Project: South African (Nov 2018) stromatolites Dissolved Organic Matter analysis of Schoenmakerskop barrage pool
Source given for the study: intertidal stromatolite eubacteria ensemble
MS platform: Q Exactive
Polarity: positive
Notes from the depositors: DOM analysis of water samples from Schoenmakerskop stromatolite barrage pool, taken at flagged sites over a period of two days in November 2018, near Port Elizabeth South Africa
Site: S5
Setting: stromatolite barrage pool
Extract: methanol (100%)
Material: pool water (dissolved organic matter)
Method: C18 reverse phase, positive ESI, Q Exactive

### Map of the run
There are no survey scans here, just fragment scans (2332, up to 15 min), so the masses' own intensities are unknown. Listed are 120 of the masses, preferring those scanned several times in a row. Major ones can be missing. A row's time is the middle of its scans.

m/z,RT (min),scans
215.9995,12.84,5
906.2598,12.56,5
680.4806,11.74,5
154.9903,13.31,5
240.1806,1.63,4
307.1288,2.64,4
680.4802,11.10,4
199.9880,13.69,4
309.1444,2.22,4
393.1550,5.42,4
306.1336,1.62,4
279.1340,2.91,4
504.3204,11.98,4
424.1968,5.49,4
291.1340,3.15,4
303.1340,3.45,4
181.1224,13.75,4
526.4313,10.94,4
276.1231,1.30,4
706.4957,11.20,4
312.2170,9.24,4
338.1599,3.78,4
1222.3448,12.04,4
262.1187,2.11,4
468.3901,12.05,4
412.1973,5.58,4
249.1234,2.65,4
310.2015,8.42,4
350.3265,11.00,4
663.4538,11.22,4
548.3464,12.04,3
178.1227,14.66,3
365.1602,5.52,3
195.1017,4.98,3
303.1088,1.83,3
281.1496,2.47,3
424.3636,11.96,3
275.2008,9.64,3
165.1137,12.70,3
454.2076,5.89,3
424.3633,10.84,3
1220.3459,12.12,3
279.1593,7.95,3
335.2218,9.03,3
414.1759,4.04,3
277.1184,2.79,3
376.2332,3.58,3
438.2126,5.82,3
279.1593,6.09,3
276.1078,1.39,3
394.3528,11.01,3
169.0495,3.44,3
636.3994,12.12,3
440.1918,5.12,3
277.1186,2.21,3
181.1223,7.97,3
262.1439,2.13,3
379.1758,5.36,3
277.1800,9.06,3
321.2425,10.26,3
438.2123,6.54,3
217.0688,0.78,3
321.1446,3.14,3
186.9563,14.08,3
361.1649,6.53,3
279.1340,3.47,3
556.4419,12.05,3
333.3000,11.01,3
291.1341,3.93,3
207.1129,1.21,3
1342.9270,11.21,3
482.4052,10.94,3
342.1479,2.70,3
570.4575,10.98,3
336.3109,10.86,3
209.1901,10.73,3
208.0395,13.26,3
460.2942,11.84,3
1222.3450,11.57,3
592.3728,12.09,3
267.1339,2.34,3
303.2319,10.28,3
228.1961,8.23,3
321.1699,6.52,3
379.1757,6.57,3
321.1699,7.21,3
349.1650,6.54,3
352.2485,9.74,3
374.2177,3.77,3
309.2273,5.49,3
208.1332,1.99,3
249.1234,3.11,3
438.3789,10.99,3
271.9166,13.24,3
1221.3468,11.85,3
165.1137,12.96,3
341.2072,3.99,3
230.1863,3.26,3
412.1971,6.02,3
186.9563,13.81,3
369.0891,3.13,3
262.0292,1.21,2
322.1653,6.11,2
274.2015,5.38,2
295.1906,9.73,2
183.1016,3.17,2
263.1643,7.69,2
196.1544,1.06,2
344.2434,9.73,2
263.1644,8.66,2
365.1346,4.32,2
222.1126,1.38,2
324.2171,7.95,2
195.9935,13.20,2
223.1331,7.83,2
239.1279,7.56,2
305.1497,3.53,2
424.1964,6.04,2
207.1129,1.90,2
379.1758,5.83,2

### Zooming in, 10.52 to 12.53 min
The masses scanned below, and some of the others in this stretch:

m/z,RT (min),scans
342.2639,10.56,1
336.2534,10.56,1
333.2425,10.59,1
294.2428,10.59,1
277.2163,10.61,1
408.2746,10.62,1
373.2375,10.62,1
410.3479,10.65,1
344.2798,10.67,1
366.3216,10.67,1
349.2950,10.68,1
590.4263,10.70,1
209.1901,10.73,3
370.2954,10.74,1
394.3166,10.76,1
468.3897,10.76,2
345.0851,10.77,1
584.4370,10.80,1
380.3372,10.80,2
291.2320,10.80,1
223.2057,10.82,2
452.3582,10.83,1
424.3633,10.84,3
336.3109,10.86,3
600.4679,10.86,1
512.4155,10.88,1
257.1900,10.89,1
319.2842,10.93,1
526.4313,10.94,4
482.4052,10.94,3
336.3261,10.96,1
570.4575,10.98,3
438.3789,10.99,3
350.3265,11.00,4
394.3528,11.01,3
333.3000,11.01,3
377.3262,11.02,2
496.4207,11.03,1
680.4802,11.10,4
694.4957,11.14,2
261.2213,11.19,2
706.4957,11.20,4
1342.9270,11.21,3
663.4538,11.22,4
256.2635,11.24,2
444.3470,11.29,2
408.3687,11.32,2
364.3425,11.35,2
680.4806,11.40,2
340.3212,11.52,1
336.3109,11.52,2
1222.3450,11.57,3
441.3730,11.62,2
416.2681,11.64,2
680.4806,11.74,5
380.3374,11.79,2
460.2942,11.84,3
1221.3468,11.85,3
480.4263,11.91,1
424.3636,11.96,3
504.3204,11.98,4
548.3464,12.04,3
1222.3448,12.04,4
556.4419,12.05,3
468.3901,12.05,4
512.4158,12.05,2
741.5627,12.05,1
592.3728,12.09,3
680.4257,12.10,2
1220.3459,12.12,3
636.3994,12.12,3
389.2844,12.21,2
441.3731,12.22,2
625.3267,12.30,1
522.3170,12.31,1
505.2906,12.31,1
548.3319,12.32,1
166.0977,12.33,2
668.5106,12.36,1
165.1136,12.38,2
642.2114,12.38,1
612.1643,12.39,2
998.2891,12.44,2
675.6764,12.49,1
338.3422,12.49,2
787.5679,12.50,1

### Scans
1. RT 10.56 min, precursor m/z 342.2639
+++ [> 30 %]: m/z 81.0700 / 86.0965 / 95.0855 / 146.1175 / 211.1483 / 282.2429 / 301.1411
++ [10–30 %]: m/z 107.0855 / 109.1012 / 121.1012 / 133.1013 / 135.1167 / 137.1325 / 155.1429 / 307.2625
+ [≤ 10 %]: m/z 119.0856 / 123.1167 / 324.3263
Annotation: Ion formula C19H36NO4+; adduct and structure open. Confidence 1.00. Class: Carboxylic acids and derivatives.
Fragment ions: 282.2429 = C17H32NO2+; 211.1483 = C16H19+; 155.1429 = C10H19O+; 146.1175 = C7H16NO2+; 137.1325 = C10H17+; 135.1167 = C10H15+; 133.1013 = C10H13+; 123.1167 = C9H15+; 119.0856 = C9H11+; 109.1012 = C8H13+; 107.0855 = C8H11+; 95.0855 = C7H11+; 86.0965 = C5H12N+; 81.0700 = C6H9+

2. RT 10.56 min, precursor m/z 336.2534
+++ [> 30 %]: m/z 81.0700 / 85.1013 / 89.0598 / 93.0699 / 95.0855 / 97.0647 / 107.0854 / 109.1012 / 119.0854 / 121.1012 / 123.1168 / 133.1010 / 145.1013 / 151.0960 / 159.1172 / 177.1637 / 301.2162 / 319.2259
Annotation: Ion formula C20H34NO3+; adduct and structure open. Confidence 1.00.
Fragment ions: 319.2259 = C20H31O3+; 301.2162 = C20H29O2+; 177.1637 = C13H21+; 159.1172 = C12H15+; 145.1013 = C11H13+; 133.1010 = C10H13+; 123.1168 = C9H15+; 119.0854 = C9H11+; 109.1012 = C8H13+; 107.0854 = C8H11+; 97.0647 = C6H9O+; 95.0855 = C7H11+; 93.0699 = C7H9+; 85.1013 = C6H13+; 81.0700 = C6H9+

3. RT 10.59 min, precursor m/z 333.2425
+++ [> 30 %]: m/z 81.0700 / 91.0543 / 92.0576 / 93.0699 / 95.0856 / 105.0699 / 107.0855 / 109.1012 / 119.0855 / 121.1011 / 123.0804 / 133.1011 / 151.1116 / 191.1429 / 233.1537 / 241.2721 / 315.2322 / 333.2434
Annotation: Ion formula C21H33O3+; adduct and structure open. Confidence 1.00.
Possible structures for C21H32O3 [M+H]+ (probability): 12% Alfaxalone, CC(=O)C1CCC2C3CCC4CC(O)CCC4(C)C3C(=O)CC12C; 5% CCCCCC=CCC=CC=COC=CC=CCCCC(=O)OC; 83% none of these
Fragment ions: 333.2434 = precursor; 315.2322 = C21H31O2+; 233.1537 = C15H21O2+; 191.1429 = C13H19O+; 151.1116 = C10H15O+; 133.1011 = C10H13+; 123.0804 = C8H11O+; 119.0855 = C9H11+; 109.1012 = C8H13+; 107.0855 = C8H11+; 105.0699 = C8H9+; 95.0856 = C7H11+; 93.0699 = C7H9+; 91.0543 = C7H7+; 81.0700 = C6H9+

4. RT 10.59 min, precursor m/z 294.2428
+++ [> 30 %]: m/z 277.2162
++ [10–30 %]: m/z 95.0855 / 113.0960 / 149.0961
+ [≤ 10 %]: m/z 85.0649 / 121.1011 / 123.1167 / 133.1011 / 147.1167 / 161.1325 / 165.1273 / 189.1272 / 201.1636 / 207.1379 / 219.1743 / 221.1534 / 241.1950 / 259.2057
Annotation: Ion C18H32NO2+, likely [M+NH4]+ of C18H28O2; structure open. Confidence 0.98.
Fragment ions: 277.2162 = C18H29O2+; 259.2057 = C18H27O+; 221.1534 = C14H21O2+; 207.1379 = C13H19O2+; 201.1636 = C15H21+; 149.0961 = C10H13O+; 113.0960 = C7H13O+; 95.0855 = C7H11+; 85.0649 = C5H9O+

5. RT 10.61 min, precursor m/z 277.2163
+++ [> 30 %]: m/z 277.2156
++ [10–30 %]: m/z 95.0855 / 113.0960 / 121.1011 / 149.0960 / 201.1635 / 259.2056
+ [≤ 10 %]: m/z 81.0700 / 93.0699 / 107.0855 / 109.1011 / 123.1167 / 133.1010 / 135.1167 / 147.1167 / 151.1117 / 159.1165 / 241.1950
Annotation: Appears at about the same time as scan 4, and the two masses fit one molecule, C18H28O2, as [M+NH4]+ there and [M+H]+ here. That would make the ion C18H29O2+.
Fragment ions: 277.2156 = precursor; 259.2056 = C18H27O+; 241.1950 = C18H25+; 201.1635 = C15H21+; 159.1165 = C12H15+; 151.1117 = C10H15O+; 149.0960 = C10H13O+; 147.1167 = C11H15+; 135.1167 = C10H15+; 133.1010 = C10H13+; 123.1167 = C9H15+; 113.0960 = C7H13O+; 109.1011 = C8H13+; 107.0855 = C8H11+; 95.0855 = C7H11+; 93.0699 = C7H9+; 81.0700 = C6H9+

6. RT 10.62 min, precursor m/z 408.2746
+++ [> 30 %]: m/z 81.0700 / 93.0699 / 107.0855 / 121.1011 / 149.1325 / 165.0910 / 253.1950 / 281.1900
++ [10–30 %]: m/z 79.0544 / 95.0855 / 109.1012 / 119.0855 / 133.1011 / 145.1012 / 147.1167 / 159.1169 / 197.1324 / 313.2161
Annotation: Ion C23H38NO5+, likely [M+NH4]+ of C23H34O5; structure open. Confidence 0.98.
Fragment ions: 313.2161 = C21H29O2+; 281.1900 = C20H25O+; 197.1324 = C15H17+; 165.0910 = C10H13O2+; 159.1169 = C12H15+; 149.1325 = C11H17+; 147.1167 = C11H15+; 145.1012 = C11H13+; 133.1011 = C10H13+; 119.0855 = C9H11+; 109.1012 = C8H13+; 107.0855 = C8H11+; 95.0855 = C7H11+; 93.0699 = C7H9+; 81.0700 = C6H9+; 79.0544 = C6H7+

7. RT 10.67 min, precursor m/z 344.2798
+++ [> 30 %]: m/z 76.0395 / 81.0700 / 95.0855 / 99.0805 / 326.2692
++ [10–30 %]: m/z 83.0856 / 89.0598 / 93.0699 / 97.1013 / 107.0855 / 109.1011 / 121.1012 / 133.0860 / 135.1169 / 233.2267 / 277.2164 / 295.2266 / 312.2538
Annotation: Ion formula C19H38NO4+; adduct and structure open. Confidence 1.00. Class: Carboxylic acids and derivatives.
Fragment ions: 326.2692 = C19H36NO3+; 312.2538 = C18H34NO3+; 295.2266 = C18H31O3+; 277.2164 = C18H29O2+; 233.2267 = C17H29+; 135.1169 = C10H15+; 109.1011 = C8H13+; 107.0855 = C8H11+; 99.0805 = C6H11O+; 97.1013 = C7H13+; 95.0855 = C7H11+; 93.0699 = C7H9+; 83.0856 = C6H11+; 81.0700 = C6H9+; 76.0395 = C2H6NO2+

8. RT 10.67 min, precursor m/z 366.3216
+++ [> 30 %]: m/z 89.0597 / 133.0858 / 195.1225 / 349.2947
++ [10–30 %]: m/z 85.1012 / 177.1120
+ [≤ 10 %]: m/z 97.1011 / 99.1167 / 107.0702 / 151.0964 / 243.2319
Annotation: Ion C19H44NO5+, likely [M+NH4]+ of C19H40O5; structure open. Confidence 0.99. Class: Organooxygen compounds.
Possible structures for C19H40O5 [M+NH4]+ (probability): 49% 2-[2-[2-(2-undecoxyethoxy)ethoxy]ethoxy]ethanol, CCCCCCCCCCCOCCOCCOCCOCCO; 51% none of these
Fragment ions: 349.2947 = C19H41O5+; 195.1225 = C8H19O5+; 151.0964 = C6H15O4+; 107.0702 = C4H11O3+; 85.1012 = C6H13+

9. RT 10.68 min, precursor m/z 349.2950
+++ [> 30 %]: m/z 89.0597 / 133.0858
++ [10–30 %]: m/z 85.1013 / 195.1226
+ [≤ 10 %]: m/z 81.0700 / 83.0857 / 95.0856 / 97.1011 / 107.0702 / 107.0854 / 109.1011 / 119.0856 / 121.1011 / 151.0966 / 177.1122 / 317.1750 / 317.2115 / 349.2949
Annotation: Comes out with scan 8, and together they fit one molecule, C19H40O5, as [M+NH4]+ there and [M+H]+ here. Tentatively 2-[2-[2-(2-undecoxyethoxy)ethoxy]ethoxy]ethanol, CCCCCCCCCCCOCCOCCOCCOCCO or a related isomer (C19H40O5, [M+H]+). Confidence 0.54. Class: Organooxygen compounds.
Fragment ions: 349.2949 = precursor; 195.1226 = C8H19O5+; 151.0966 = C6H15O4+; 107.0702 = C4H11O3+; 97.1011 = C7H13+; 95.0856 = C7H11+; 85.1013 = C6H13+; 81.0700 = C6H9+

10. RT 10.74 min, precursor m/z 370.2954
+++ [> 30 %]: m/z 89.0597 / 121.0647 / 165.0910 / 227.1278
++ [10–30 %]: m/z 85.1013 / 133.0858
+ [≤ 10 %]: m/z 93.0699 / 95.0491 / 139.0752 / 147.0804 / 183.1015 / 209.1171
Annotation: Ion C21H40NO4+, likely [M+NH4]+ of C21H36O4; structure open. Confidence 0.99. Class: Phenol ethers.
Possible structures for C21H36O4 [M+NH4]+ (probability): 29% CCCCCCC(C)(C)c1ccc(OCCOCCOCCO)cc1; 71% none of these
Fragment ions: 227.1278 = C12H19O4+; 165.0910 = C10H13O2+; 147.0804 = C10H11O+; 139.0752 = C8H11O2+; 121.0647 = C8H9O+; 93.0699 = C7H9+; 85.1013 = C6H13+

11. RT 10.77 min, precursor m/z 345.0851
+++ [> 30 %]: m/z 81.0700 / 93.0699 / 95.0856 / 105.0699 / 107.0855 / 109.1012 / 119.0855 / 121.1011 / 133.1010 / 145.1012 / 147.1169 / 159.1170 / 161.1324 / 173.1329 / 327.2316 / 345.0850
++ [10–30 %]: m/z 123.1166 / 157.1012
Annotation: Candidate ion formulas, none certain: C14H18ClN2O6+ 0.18; C13H18N2O7P+ 0.18. Fragments with one fitting formula: 133.1010 C10H13+, 123.1166 C9H15+, 119.0855 C9H11+, 109.1012 C8H13+, 107.0855 C8H11+, 105.0699 C8H9+, 95.0856 C7H11+, 93.0699 C7H9+, 81.0700 C6H9+.

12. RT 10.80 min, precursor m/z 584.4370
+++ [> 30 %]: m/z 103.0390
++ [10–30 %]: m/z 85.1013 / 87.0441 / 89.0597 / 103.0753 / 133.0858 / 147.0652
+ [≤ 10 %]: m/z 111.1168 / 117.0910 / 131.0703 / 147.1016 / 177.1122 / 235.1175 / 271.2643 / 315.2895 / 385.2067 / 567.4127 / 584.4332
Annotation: Tentatively CCCCCCCCCCCCCOCCOCCOCCOCCOCCOCCOCCOCC(=O)O or a related isomer (C29H58O10, [M+NH4]+). Confidence 0.50. Class: Carboxylic acids and derivatives.
Possible structures for C29H58O10 [M+NH4]+ (probability): 41% CCCCCCCCCCCCCOCCOCCOCCOCCOCCOCCOCCOCC(=O)O; 59% none of these
Fragment ions: 584.4332 = precursor; 385.2067 = C16H33O10+; 315.2895 = C19H39O3+; 235.1175 = C10H19O6+; 177.1122 = C8H17O4+; 147.1016 = C7H15O3+; 147.0652 = C6H11O4+; 133.0858 = C6H13O3+; 131.0703 = C6H11O3+; 117.0910 = C6H13O2+; 111.1168 = C8H15+; 103.0753 = C5H11O2+; 103.0390 = C4H7O3+; 89.0597 = C4H9O2+; 87.0441 = C4H7O2+; 85.1013 = C6H13+

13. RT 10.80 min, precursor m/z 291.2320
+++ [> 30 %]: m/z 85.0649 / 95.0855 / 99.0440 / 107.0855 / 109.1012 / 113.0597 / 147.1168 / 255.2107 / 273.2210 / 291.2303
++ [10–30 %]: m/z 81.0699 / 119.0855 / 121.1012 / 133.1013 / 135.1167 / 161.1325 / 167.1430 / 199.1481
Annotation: Ion formula C19H31O2+; adduct and structure open. Confidence 1.00.
Fragment ions: 291.2303 = precursor; 273.2210 = C19H29O+; 255.2107 = C19H27+; 167.1430 = C11H19O+; 161.1325 = C12H17+; 147.1168 = C11H15+; 135.1167 = C10H15+; 133.1013 = C10H13+; 119.0855 = C9H11+; 113.0597 = C6H9O2+; 109.1012 = C8H13+; 107.0855 = C8H11+; 99.0440 = C5H7O2+; 95.0855 = C7H11+; 85.0649 = C5H9O+; 81.0699 = C6H9+

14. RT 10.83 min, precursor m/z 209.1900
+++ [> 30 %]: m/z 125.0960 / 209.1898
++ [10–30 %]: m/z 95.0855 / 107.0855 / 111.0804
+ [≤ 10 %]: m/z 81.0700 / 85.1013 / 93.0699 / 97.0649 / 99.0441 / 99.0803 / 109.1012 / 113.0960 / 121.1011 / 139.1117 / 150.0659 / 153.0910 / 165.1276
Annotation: Ion formula C14H25O+; adduct and structure open. Confidence 1.00.
Fragment ions: 209.1898 = precursor; 165.1276 = C11H17O+; 139.1117 = C9H15O+; 125.0960 = C8H13O+; 113.0960 = C7H13O+; 111.0804 = C7H11O+; 109.1012 = C8H13+; 107.0855 = C8H11+; 99.0803 = C6H11O+; 97.0649 = C6H9O+; 95.0855 = C7H11+; 93.0699 = C7H9+; 85.1013 = C6H13+; 81.0700 = C6H9+

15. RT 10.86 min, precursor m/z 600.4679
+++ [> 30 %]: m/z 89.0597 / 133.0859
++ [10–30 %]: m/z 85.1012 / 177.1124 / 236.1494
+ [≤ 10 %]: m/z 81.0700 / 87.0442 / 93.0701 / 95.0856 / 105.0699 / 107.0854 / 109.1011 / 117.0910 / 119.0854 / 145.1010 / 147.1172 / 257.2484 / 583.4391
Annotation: Polidocanol, CCCCCCCCCCCCOCCOCCOCCOCCOCCOCCOCCOCCOCCO or a close isomer (C30H62O10, [M+NH4]+). Confidence 0.92.
Possible structures for C30H62O10 [M+NH4]+ (probability): 18% Polidocanol, CCCCCCCCCCCCOCCOCCOCCOCCOCCOCCOCCOCCOCCO; 82% none of these
Fragment ions: 257.2484 = C16H33O2+; 236.1494 = C10H22NO5+; 177.1124 = C8H17O4+; 147.1172 = C11H15+; 145.1010 = C11H13+; 133.0859 = C6H13O3+; 119.0854 = C9H11+; 117.0910 = C6H13O2+; 109.1011 = C8H13+; 107.0854 = C8H11+; 105.0699 = C8H9+; 95.0856 = C7H11+; 93.0701 = C7H9+; 89.0597 = C4H9O2+; 87.0442 = C4H7O2+; 85.1012 = C6H13+; 81.0700 = C6H9+

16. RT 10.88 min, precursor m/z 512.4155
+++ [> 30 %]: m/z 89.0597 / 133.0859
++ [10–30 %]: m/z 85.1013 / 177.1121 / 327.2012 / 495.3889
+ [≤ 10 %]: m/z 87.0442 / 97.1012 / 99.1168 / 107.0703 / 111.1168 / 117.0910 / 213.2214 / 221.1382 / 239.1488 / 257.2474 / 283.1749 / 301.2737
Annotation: Level 3: related to the [M+NH4]+ ion of Polidocanol, CCCCCCCCCCCCOCCOCCOCCOCCOCCOCCOCCOCCOCCO, with -C4H8O2 (-88.0524 Da). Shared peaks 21, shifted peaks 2. Likely C26H54O8, observed as [M+NH4]+. The link is tentative.
Fragment ions: 495.3889 = C26H55O8+; 327.2012 = C14H31O8+; 283.1749 = C12H27O7+; 257.2474 = C16H33O2+; 239.1488 = C10H23O6+; 221.1382 = C10H21O5+; 213.2214 = C14H29O+; 177.1121 = C8H17O4+; 133.0859 = C6H13O3+; 117.0910 = C6H13O2+; 111.1168 = C8H15+; 107.0703 = C4H11O3+; 99.1168 = C7H15+; 97.1012 = C7H13+; 89.0597 = C4H9O2+; 87.0442 = C4H7O2+; 85.1013 = C6H13+

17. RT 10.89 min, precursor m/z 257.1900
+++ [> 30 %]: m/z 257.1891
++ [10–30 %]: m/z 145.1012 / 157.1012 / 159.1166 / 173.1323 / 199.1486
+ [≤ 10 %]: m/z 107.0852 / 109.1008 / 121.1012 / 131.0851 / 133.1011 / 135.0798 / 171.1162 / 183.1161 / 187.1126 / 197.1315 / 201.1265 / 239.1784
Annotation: Ion formula C18H25O+; adduct and structure open. Confidence 1.00. Class: Prenol lipids.
Fragment ions: 257.1891 = precursor; 201.1265 = C14H17O+; 199.1486 = C15H19+; 197.1315 = C15H17+; 187.1126 = C13H15O+; 183.1161 = C14H15+; 173.1323 = C13H17+; 171.1162 = C13H15+; 159.1166 = C12H15+; 157.1012 = C12H13+; 145.1012 = C11H13+; 135.0798 = C9H11O+; 133.1011 = C10H13+; 131.0851 = C10H11+; 109.1008 = C8H13+; 107.0852 = C8H11+

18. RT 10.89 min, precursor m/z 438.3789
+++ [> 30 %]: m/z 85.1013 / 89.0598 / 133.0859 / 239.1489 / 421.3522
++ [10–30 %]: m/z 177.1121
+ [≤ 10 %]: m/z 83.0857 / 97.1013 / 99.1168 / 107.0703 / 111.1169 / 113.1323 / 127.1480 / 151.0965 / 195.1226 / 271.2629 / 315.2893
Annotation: Ion C23H52NO6+, likely [M+NH4]+ of C23H48O6; structure open. Confidence 0.99.
Fragment ions: 421.3522 = C23H49O6+; 239.1489 = C10H23O6+; 195.1226 = C8H19O5+; 151.0965 = C6H15O4+; 85.1013 = C6H13+

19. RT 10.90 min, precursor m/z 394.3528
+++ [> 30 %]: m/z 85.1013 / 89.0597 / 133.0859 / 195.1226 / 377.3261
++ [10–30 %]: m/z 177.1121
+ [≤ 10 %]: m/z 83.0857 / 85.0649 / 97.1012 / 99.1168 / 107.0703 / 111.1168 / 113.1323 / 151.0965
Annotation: Ion C21H48NO5+, likely [M+NH4]+ of C21H44O5; structure open. Confidence 0.99. Class: Organooxygen compounds.
Possible structures for C21H44O5 [M+NH4]+ (probability): 39% 2-[2-[2-(2-tridecoxyethoxy)ethoxy]ethoxy]ethanol, CCCCCCCCCCCCCOCCOCCOCCOCCO; 11% 2-[2-[2-[2-(11-methyldodecoxy)ethoxy]ethoxy]ethoxy]ethanol, CC(C)CCCCCCCCCCOCCOCCOCCOCCO; 3% CCCCCCCCCC(C)CCOCCOCCOCCOCCO (in silico); 47% none of these
Fragment ions: 377.3261 = C21H45O5+; 195.1226 = C8H19O5+; 151.0965 = C6H15O4+; 107.0703 = C4H11O3+; 85.1013 = C6H13+

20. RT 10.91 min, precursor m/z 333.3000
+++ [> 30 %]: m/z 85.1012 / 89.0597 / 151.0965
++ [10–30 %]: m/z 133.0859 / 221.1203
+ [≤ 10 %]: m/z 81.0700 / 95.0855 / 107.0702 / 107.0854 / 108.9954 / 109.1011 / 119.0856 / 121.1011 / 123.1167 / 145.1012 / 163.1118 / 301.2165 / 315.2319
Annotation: Ion formula C19H41O4+; adduct and structure open. Confidence 1.00. Class: Organooxygen compounds.
Fragment ions: 151.0965 = C6H15O4+; 119.0856 = C9H11+; 109.1011 = C8H13+; 107.0854 = C8H11+; 107.0702 = C4H11O3+; 95.0855 = C7H11+; 85.1012 = C6H13+; 81.0700 = C6H9+

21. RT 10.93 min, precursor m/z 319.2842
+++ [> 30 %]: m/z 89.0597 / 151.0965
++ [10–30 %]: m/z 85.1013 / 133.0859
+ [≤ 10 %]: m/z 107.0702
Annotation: Level 2: Triethylene Glycol Monododecyl Ether | C18H38O4 | [M+H]+ | C(CC)CCCCCCCCCOCCOCCOCCO The spectrum does not place double bonds or branches.
Fragment ions: 151.0965 = C6H15O4+; 107.0702 = C4H11O3+; 85.1013 = C6H13+

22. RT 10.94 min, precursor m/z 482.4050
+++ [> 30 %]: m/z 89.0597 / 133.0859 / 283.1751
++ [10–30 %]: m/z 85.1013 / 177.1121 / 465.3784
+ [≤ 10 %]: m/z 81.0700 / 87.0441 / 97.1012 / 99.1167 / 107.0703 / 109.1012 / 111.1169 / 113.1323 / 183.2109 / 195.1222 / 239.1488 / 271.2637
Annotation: Ion C25H56NO7+, likely [M+NH4]+ of C25H52O7; structure open. Confidence 0.98. Class: Organooxygen compounds.
Fragment ions: 465.3784 = C25H53O7+; 283.1751 = C12H27O7+; 239.1488 = C10H23O6+; 195.1222 = C8H19O5+; 85.1013 = C6H13+

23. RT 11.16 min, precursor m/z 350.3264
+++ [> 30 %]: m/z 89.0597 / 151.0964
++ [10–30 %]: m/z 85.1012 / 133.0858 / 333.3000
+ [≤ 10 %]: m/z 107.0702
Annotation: Tentatively 2-[2-(2-tridecoxyethoxy)ethoxy]ethanol, CCCCCCCCCCCCCOCCOCCOCCO or a related isomer (C19H40O4, [M+NH4]+). Confidence 0.58. Class: Organooxygen compounds.
Fragment ions: 333.3000 = C19H41O4+; 151.0964 = C6H15O4+; 107.0702 = C4H11O3+; 85.1012 = C6H13+

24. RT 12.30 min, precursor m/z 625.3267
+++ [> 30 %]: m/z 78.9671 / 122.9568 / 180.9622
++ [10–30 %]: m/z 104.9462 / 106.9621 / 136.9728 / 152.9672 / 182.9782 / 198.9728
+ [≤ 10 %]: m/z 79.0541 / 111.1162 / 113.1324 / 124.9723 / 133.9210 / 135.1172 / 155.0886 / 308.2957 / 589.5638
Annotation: Fragments with one fitting formula: 135.1172 C10H15+, 113.1324 C8H17+, 79.0541 C6H7+.

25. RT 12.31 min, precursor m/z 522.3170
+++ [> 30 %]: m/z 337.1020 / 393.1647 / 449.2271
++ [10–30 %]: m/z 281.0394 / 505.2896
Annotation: Best ion formula, uncertain: C29H49NO3PS+. Another ion of the same compound would help confirm this. Confidence 0.72.
Fragment ions: 505.2896 = C29H46O3PS+; 449.2271 = C25H38O3PS+; 393.1647 = C21H30O3PS+; 337.1020 = C17H22O3PS+

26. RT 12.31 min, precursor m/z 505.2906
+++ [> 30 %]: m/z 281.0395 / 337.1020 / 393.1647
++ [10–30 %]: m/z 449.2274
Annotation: Best ion formula, uncertain: C29H46O3PS+. Confidence 0.73.
Possible structures for C29H45O3PS [M+H]+ (probability): 16% CSP(=O)(Oc1ccc(C(C)(C)C)cc1C(C)(C)C)Oc1ccc(C(C)(C)C)cc1C(C)(C)C (in silico); 84% none of these
Fragment ions: 449.2274 = C25H38O3PS+; 393.1647 = C21H30O3PS+; 337.1020 = C17H22O3PS+; 281.0395 = C13H14O3PS+

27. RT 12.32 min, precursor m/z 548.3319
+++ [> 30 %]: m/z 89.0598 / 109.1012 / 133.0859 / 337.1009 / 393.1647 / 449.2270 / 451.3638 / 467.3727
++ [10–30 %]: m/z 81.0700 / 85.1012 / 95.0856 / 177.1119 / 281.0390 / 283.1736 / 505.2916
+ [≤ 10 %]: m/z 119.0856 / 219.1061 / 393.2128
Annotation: Fragments with one fitting formula: 133.0859 C6H13O3+, 119.0856 C9H11+, 109.1012 C8H13+, 95.0856 C7H11+, 89.0598 C4H9O2+, 85.1012 C6H13+, 81.0700 C6H9+.

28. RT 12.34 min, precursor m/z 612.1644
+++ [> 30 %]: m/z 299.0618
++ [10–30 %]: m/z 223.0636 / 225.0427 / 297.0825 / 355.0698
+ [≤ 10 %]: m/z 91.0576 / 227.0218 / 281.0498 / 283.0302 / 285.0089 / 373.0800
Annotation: Reads as siloxane background ion. Confidence 0.95.

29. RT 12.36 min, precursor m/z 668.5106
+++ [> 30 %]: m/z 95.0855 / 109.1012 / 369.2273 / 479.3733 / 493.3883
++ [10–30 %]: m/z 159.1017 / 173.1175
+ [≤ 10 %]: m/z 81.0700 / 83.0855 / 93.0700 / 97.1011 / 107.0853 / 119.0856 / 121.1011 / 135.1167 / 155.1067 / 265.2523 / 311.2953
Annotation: Best ion formula, uncertain: C38H70NO8+.
Fragment ions: 493.3883 = C30H53O5+; 479.3733 = C29H51O5+; 369.2273 = C20H33O6+; 265.2523 = C18H33O+; 173.1175 = C9H17O3+; 159.1017 = C8H15O3+; 155.1067 = C9H15O2+; 135.1167 = C10H15+; 119.0856 = C9H11+; 109.1012 = C8H13+; 107.0853 = C8H11+; 97.1011 = C7H13+; 95.0855 = C7H11+; 83.0855 = C6H11+; 81.0700 = C6H9+

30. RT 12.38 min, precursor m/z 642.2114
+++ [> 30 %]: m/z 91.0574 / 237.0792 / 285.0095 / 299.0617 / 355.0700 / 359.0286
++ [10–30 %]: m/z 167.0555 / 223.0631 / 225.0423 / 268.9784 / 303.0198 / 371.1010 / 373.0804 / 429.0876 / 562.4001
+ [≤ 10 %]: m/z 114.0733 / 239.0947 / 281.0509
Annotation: Reads as siloxane background ion. Confidence 0.95.

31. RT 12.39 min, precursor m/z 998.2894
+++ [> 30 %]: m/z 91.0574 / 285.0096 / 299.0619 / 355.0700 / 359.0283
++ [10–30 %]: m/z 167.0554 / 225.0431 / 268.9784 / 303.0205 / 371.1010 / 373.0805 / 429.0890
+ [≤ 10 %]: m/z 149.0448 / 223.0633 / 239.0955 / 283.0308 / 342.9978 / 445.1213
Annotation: Reads as siloxane background ion. Confidence 0.95.

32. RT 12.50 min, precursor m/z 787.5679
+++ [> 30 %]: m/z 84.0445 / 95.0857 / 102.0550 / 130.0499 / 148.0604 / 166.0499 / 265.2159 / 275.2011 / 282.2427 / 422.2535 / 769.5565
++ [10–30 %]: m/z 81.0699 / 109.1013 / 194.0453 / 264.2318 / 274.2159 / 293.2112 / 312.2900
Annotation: Best ion formula, uncertain: C42H79N2O11+. Confidence 0.61.
Fragment ions: 769.5565 = C42H77N2O10+; 422.2535 = C23H36NO6+; 312.2900 = C19H38NO2+; 293.2112 = C18H29O3+; 282.2427 = C17H32NO2+; 275.2011 = C18H27O2+; 274.2159 = C18H28NO+; 265.2159 = C17H29O2+; 264.2318 = C17H30NO+; 194.0453 = C9H8NO4+; 166.0499 = C8H8NO3+; 148.0604 = C5H10NO4+; 130.0499 = C5H8NO3+; 109.1013 = C8H13+; 102.0550 = C4H8NO2+; 95.0857 = C7H11+; 84.0445 = C4H6NO+; 81.0699 = C6H9+

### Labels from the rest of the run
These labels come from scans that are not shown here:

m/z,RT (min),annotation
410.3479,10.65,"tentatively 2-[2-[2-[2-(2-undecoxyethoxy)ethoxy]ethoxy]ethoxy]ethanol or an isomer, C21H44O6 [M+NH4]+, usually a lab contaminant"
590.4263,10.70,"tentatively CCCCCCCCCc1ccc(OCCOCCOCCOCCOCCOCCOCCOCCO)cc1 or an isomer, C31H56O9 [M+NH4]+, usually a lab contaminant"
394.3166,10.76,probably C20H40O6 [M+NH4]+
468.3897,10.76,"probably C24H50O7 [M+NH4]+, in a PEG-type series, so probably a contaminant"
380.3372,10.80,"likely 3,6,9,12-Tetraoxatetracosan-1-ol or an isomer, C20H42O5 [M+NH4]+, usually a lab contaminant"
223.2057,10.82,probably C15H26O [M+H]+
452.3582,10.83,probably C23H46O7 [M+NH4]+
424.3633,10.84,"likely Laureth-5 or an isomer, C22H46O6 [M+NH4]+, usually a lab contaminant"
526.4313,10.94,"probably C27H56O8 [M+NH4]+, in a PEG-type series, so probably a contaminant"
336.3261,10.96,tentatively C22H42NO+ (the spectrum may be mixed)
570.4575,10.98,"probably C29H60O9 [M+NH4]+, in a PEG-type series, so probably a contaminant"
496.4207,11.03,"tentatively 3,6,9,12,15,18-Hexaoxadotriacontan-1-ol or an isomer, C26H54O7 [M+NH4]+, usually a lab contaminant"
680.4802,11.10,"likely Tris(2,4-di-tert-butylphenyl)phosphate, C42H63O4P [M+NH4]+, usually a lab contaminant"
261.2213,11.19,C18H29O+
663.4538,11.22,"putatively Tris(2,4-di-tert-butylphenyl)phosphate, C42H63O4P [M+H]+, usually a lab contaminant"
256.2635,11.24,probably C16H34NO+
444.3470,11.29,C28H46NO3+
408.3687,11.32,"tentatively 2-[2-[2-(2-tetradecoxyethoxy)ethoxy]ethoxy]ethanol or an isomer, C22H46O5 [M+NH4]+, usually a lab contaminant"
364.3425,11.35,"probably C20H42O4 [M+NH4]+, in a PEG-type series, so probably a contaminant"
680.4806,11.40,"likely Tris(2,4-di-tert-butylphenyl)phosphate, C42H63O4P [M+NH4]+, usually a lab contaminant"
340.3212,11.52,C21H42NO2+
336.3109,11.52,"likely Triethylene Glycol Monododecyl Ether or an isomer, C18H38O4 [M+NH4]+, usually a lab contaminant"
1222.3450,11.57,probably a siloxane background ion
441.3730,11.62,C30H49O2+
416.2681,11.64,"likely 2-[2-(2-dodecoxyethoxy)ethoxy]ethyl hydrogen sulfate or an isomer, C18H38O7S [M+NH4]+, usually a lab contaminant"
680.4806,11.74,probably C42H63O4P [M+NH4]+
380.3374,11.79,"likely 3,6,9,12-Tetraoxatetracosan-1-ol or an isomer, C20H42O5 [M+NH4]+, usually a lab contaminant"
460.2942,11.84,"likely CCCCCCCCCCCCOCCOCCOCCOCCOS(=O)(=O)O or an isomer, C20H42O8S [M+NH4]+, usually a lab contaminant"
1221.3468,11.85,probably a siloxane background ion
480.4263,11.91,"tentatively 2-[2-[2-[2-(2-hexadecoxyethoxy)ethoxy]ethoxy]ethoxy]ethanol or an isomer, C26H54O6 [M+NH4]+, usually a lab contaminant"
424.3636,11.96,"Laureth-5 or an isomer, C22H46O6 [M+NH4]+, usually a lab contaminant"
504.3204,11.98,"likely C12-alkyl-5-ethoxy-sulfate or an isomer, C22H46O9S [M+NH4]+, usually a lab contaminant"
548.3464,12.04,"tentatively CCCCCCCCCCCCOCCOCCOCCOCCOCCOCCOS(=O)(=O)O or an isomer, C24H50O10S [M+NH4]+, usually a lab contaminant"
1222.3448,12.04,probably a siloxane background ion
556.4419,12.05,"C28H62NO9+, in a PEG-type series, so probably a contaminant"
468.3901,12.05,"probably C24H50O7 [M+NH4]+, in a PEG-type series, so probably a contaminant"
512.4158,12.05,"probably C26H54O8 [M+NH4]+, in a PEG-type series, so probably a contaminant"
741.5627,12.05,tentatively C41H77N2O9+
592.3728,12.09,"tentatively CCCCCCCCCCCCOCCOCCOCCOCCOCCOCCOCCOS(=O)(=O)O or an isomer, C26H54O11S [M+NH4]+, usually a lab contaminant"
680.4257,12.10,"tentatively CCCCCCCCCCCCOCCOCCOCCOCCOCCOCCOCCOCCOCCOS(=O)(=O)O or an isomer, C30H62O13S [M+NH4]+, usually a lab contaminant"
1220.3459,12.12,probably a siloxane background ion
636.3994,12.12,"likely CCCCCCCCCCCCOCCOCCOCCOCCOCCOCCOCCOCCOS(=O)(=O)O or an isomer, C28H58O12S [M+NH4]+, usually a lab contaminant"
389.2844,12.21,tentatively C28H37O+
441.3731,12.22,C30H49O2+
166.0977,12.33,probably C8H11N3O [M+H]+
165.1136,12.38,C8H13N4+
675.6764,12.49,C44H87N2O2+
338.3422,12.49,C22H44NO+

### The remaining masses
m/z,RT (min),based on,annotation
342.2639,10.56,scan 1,C19H36NO4+
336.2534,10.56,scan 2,C20H34NO3+
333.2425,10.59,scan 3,C21H33O3+
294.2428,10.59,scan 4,probably C18H28O2 [M+NH4]+
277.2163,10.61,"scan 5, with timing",probably [M+H]+ of the molecule that gives 294.2428 (C18H28O2)
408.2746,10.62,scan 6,probably C23H34O5 [M+NH4]+
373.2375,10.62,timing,probably [M+H-H2O]+ of the molecule that gives 408.2746 (C23H34O5)
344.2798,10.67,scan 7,C19H38NO4+
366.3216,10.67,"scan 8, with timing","probably [M+NH4]+ of the molecule that gives 349.2950 (C19H40O5), usually a lab contaminant"
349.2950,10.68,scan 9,"tentatively 2-[2-[2-(2-undecoxyethoxy)ethoxy]ethoxy]ethanol or an isomer, C19H40O5 [M+H]+, usually a lab contaminant"
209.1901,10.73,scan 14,C14H25O+
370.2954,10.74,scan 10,probably C21H36O4 [M+NH4]+
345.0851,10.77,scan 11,unassigned
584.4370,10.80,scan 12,"tentatively CCCCCCCCCCCCCOCCOCCOCCOCCOCCOCCOCCOCC(=O)O or an isomer, C29H58O10 [M+NH4]+, usually a lab contaminant"
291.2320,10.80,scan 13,C19H31O2+
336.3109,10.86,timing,"probably [M+NH4]+ of the molecule that gives 319.2842 (putatively Triethylene Glycol Monododecyl Ether or an isomer), usually a lab contaminant"
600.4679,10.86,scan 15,"Polidocanol or an isomer, C30H62O10 [M+NH4]+, usually a lab contaminant"
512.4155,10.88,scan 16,"probably C26H54O8 [M+NH4]+, in a PEG-type series, so probably a contaminant"
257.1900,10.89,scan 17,C18H25O+
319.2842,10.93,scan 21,"putatively Triethylene Glycol Monododecyl Ether or an isomer, C18H38O4 [M+H]+, usually a lab contaminant"
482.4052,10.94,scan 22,"probably C25H52O7 [M+NH4]+, in a PEG-type series, so probably a contaminant"
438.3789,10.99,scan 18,"probably C23H48O6 [M+NH4]+, in a PEG-type series, so probably a contaminant"
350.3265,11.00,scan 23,"tentatively 2-[2-(2-tridecoxyethoxy)ethoxy]ethanol or an isomer, C19H40O4 [M+NH4]+, usually a lab contaminant"
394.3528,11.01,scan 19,"probably C21H44O5 [M+NH4]+, in a PEG-type series, so probably a contaminant"
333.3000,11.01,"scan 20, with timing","probably [M+H]+ of the molecule that gives 350.3265 (tentatively 2-[2-(2-tridecoxyethoxy)ethoxy]ethanol or an isomer), usually a lab contaminant"
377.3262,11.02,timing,"probably [M+H]+ of the molecule that gives 394.3528 (C21H44O5), in a PEG-type series, so probably a contaminant"
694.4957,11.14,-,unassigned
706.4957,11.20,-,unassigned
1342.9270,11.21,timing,"probably [2M+NH4]+ of the molecule that gives 663.4538 (putatively Tris(2,4-di-tert-butylphenyl)phosphate), usually a lab contaminant"
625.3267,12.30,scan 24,unassigned
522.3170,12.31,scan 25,tentatively C29H49NO3PS+
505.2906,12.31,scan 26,tentatively C29H46O3PS+
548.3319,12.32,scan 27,unassigned
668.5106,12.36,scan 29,tentatively C38H70NO8+
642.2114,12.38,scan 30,probably a siloxane background ion
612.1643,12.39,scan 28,probably a siloxane background ion
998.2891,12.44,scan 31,probably a siloxane background ion
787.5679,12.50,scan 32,tentatively C42H79N2O11+

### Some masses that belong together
- At 10.59 min, 2 masses probably come from one molecule, C18H28O2: 294.2428 [M+NH4]+ and 277.2163 [M+H]+.
- At 10.62 min, 2 masses probably come from one molecule, C23H34O5: 408.2746 [M+NH4]+ and 373.2375 [M+H-H2O]+.
- At 10.68 min, 2 masses probably come from one molecule, tentatively 2-[2-[2-(2-undecoxyethoxy)ethoxy]ethoxy]ethanol or an isomer (C19H40O5), usually a lab contaminant: 349.2950 [M+H]+ and 366.3216 [M+NH4]+.
- At 10.93 min, 2 masses probably come from one molecule, putatively Triethylene Glycol Monododecyl Ether or an isomer (C18H38O4), usually a lab contaminant: 319.2842 [M+H]+ and 336.3109 [M+NH4]+.
- At 11.00 min, 2 masses probably come from one molecule, tentatively 2-[2-(2-tridecoxyethoxy)ethoxy]ethanol or an isomer (C19H40O4), usually a lab contaminant: 350.3265 [M+NH4]+ and 333.3000 [M+H]+.
- At 11.01 min, 2 masses probably come from one molecule, C21H44O5, in a PEG-type series, so probably a contaminant: 394.3528 [M+NH4]+ and 377.3262 [M+H]+.
- At 11.22 min, 2 masses probably come from one molecule, putatively Tris(2,4-di-tert-butylphenyl)phosphate (C42H63O4P), usually a lab contaminant: 663.4538 [M+H]+ and 1342.9270 [2M+NH4]+.